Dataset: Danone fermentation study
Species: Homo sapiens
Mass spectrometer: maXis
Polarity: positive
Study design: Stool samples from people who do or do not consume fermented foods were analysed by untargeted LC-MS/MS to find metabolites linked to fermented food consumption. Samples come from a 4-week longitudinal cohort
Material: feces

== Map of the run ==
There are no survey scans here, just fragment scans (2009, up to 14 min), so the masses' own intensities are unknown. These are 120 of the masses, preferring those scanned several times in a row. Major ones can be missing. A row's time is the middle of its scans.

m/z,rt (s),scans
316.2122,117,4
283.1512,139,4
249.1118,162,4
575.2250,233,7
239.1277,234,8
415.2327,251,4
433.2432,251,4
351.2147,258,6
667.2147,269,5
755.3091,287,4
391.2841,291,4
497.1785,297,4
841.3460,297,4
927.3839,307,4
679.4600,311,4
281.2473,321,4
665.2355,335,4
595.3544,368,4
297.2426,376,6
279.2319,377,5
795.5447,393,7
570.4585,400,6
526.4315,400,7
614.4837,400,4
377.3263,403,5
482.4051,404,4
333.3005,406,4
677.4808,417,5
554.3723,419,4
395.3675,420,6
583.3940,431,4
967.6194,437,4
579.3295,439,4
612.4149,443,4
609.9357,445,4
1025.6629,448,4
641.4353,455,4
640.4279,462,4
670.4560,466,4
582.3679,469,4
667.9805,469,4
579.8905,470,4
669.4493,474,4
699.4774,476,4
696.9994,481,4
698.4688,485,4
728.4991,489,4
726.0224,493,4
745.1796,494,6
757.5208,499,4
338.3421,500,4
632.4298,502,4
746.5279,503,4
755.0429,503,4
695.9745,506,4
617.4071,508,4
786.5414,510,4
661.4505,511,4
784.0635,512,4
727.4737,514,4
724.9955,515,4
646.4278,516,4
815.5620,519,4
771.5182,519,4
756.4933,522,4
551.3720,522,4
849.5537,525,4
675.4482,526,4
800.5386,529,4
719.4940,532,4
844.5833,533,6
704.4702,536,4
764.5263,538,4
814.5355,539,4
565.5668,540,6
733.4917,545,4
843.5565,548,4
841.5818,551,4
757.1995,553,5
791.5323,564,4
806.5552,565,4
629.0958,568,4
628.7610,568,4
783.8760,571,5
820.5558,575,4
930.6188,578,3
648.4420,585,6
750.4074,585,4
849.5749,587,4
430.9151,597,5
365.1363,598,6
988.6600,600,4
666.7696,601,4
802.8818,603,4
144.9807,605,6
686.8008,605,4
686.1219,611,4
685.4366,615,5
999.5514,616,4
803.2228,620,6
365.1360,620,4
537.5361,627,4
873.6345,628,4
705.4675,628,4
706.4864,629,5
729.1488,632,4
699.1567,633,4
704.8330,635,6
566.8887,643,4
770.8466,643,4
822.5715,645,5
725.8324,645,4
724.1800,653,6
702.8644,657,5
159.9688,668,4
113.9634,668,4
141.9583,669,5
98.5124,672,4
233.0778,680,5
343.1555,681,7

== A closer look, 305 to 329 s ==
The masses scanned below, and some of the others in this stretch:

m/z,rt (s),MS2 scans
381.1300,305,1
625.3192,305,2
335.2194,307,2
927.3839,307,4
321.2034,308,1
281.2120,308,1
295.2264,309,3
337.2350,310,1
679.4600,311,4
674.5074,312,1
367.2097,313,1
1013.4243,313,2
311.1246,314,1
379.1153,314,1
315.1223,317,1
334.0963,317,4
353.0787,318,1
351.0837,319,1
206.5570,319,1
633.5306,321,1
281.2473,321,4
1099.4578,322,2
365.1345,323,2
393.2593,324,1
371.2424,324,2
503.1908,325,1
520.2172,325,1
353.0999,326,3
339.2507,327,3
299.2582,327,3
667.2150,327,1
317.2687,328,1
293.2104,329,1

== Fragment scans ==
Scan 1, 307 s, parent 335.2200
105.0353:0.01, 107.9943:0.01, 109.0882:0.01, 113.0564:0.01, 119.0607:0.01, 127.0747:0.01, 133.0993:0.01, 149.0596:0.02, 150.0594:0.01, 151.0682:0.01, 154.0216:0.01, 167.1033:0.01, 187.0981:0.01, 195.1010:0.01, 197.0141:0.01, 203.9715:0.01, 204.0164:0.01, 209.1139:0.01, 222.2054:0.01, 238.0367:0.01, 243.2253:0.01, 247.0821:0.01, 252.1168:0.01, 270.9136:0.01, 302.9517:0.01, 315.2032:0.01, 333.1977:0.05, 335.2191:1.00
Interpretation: The ion is C18H32NaO4+. A better scan would help confirm this.

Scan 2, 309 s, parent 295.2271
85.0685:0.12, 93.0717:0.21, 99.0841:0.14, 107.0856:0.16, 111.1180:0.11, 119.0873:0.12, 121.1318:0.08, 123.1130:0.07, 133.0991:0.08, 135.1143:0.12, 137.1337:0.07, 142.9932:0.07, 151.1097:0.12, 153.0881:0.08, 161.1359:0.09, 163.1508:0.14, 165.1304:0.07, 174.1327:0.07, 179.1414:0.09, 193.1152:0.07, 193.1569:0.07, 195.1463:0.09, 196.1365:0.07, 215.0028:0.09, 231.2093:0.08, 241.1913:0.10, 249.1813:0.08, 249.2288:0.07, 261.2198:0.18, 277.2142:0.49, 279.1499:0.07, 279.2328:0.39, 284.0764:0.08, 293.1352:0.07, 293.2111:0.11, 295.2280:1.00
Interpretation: The ion is C18H31O3+.

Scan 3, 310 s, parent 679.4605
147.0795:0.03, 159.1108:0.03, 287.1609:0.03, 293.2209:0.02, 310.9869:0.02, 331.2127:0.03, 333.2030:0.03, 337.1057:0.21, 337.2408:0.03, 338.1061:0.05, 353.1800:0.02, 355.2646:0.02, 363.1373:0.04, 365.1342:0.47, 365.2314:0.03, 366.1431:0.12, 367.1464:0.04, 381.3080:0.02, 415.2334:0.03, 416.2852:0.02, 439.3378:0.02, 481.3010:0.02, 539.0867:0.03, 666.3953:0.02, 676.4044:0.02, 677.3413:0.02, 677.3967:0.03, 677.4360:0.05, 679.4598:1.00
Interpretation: Ion formula probably C33H68NaO12+. Another ion of the same compound would help confirm this.

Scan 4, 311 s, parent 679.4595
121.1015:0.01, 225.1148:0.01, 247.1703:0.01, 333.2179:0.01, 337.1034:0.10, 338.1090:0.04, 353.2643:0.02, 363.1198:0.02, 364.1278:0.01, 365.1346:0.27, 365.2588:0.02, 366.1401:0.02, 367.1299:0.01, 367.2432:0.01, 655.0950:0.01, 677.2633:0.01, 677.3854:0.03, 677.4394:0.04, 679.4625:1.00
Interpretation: Ion formula probably C33H68NaO12+. Another ion of the same compound would help confirm this.

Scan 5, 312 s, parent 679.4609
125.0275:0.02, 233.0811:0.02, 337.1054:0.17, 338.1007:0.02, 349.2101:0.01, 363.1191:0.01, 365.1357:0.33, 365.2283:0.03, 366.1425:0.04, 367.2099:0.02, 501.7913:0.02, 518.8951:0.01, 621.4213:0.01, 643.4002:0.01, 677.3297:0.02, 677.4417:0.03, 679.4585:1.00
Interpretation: Ion formula probably C33H68NaO12+. Another ion of the same compound would help confirm this.

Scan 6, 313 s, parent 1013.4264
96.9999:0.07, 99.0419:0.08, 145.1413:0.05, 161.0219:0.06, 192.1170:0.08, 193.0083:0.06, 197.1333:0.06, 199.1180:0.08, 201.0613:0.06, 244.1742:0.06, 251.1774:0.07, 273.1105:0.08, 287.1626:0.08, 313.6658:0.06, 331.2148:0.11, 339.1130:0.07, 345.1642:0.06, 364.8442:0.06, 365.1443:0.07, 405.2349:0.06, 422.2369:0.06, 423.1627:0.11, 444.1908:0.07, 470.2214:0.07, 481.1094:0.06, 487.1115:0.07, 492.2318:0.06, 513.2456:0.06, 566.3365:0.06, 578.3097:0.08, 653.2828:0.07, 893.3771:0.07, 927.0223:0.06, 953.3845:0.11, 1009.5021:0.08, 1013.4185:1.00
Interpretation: Ion formula probably C46H70NaO23+. A better scan would help confirm this.

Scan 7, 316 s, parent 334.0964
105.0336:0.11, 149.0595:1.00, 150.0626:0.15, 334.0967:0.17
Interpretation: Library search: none. No formula scored well.

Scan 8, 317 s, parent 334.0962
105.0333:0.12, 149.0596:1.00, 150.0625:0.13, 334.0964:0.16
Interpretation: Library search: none. No formula scored well.

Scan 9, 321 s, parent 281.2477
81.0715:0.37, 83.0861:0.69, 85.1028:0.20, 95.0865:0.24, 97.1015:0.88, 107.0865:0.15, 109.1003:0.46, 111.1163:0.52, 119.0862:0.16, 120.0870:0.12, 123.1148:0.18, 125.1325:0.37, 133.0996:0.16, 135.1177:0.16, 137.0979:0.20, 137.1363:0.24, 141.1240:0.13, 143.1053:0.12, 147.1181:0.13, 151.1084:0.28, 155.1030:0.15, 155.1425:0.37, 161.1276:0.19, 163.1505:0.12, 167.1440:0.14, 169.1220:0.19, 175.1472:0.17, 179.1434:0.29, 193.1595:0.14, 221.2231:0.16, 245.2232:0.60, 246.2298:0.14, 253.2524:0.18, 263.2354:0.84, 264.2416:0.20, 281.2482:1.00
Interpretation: Peaks explained: 263.2354 C18H31O+, 97.1015 C7H13+. Likely formula C18H32O2 ([M+H]+, ion C18H33O2+).

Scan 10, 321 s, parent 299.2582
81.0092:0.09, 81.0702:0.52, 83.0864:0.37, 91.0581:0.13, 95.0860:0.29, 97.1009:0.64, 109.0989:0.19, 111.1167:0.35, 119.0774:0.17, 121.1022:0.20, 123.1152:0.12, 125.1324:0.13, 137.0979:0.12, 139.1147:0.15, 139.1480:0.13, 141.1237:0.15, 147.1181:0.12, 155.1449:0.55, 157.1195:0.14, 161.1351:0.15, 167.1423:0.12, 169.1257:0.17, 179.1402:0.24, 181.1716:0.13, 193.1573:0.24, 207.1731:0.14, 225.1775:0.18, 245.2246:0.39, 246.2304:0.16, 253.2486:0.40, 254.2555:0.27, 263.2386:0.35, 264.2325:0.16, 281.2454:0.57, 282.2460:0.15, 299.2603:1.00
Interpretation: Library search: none. No formula scored well. Small ions: 139.1480 C10H19+, 111.1167 C8H15+, 97.1009 C7H13+, 95.0860 C7H11+, 81.0702 C6H9+.

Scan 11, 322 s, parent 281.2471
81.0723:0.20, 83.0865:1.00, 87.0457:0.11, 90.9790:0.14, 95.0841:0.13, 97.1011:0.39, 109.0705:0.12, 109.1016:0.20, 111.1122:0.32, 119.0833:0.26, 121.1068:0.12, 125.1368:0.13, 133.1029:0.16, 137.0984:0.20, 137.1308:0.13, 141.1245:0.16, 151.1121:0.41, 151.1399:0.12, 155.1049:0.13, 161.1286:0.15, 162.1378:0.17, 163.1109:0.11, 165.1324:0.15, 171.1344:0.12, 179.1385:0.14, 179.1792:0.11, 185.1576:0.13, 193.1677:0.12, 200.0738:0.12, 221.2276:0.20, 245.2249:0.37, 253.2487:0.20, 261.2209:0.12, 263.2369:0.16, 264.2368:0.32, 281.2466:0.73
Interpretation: Fragments: 263.2369 C18H31O+, 245.2249 C18H29+, 179.1792 C13H23+, 151.1121 C10H15O+, 109.1016 C8H13+, 97.1011 C7H13+. The ion is C18H33O2+.

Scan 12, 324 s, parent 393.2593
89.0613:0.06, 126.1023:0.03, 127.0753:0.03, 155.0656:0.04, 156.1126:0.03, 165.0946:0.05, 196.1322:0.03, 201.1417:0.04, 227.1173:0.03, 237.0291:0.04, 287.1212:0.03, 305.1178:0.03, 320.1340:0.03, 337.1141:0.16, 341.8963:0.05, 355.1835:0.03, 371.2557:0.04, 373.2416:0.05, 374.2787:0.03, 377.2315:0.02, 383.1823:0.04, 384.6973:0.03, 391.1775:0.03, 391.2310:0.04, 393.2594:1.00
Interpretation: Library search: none. No formula scored well. Small ions: 156.1126 C7H14N3O+, 127.0753 C7H11O2+, 126.1023 C6H12N3+.

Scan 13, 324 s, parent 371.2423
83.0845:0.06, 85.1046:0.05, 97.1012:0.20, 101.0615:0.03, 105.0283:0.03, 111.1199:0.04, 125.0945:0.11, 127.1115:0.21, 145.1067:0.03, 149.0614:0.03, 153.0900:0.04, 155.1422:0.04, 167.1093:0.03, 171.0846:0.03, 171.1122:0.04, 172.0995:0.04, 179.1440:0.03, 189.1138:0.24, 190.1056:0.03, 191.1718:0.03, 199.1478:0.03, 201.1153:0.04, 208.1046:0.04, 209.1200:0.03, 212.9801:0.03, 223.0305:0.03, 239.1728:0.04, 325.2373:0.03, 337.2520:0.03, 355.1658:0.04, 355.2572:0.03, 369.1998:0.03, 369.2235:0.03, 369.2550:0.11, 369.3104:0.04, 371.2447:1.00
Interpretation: Ion formula probably C20H35O6+. A better scan would help confirm this.

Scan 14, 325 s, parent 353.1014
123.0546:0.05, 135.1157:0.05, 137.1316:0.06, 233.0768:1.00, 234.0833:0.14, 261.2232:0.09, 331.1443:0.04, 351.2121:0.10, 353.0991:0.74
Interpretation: Likely formula C18H18O6 ([M+Na]+, ion C18H18NaO6+). A better scan would help confirm this.
Structure candidates for C18H18O6 [M+Na]+, most likely first: O=C(OCCOCCOC(=O)c1ccccc1O)c1ccccc1 (in silico) 0.16; none of these 0.84

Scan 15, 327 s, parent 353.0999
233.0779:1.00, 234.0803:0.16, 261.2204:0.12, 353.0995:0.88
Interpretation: Likely formula C18H18O6 ([M+Na]+, ion C18H18NaO6+). A better scan would help confirm this.
Structure candidates for C18H18O6 [M+Na]+, most likely first: O=C(OCCOCCOC(=O)c1ccccc1O)c1ccccc1 (in silico) 0.18; none of these 0.82

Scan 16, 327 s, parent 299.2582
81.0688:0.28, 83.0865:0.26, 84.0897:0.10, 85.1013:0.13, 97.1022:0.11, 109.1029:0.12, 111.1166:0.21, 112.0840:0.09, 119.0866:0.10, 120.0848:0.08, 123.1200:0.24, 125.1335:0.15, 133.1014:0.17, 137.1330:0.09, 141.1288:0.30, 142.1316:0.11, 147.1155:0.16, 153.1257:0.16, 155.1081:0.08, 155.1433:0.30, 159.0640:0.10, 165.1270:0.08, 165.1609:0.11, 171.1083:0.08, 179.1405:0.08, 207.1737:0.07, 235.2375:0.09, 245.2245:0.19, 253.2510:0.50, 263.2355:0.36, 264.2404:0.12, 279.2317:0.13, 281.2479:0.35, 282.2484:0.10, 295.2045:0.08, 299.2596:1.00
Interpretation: Assigned ions: 281.2479 C18H33O2+, 263.2355 C18H31O+, 253.2510 C17H33O+, 155.1433 C10H19O+, 111.1166 C8H15+, 81.0688 C6H9+. The ion is C18H35O3+.

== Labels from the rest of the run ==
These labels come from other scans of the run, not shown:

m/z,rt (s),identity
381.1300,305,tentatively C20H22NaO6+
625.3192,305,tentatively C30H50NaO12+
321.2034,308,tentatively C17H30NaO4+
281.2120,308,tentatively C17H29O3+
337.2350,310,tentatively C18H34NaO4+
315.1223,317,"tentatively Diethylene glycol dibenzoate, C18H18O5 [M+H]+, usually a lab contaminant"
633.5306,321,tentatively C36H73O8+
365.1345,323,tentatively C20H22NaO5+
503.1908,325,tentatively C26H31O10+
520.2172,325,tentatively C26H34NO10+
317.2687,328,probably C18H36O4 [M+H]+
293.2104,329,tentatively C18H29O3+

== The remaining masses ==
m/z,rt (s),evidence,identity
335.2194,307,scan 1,probably C18H32NaO4+
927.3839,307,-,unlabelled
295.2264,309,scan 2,probably C18H31O3+
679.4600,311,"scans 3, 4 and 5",tentatively C33H68NaO12+
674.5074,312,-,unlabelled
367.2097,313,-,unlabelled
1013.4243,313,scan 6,tentatively C46H70NaO23+
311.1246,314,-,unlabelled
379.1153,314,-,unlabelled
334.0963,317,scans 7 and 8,unlabelled
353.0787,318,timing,"probably [M+K]+ of the molecule that gives 315.1223 (tentatively Diethylene glycol dibenzoate), usually a lab contaminant"
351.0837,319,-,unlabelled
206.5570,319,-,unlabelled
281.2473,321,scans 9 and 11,probably C18H32O2 [M+H]+
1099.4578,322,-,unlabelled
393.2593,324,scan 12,unlabelled
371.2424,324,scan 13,tentatively C20H35O6+
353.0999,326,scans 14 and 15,probably C18H18O6 [M+Na]+
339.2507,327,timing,probably [M+Na]+ of the molecule that gives 317.2687 (C18H36O4)
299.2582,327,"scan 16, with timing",probably [M+H-H2O]+ of the molecule that gives 317.2687 (C18H36O4)
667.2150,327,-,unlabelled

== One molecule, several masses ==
- At 317 s, 2 masses probably come from one molecule, tentatively Diethylene glycol dibenzoate (C18H18O5), usually a lab contaminant: 315.1223 [M+H]+ and 353.0787 [M+K]+.
- At 328 s, 3 masses probably come from one molecule, C18H36O4: 317.2687 [M+H]+, 339.2507 [M+Na]+ and 299.2582 [M+H-H2O]+.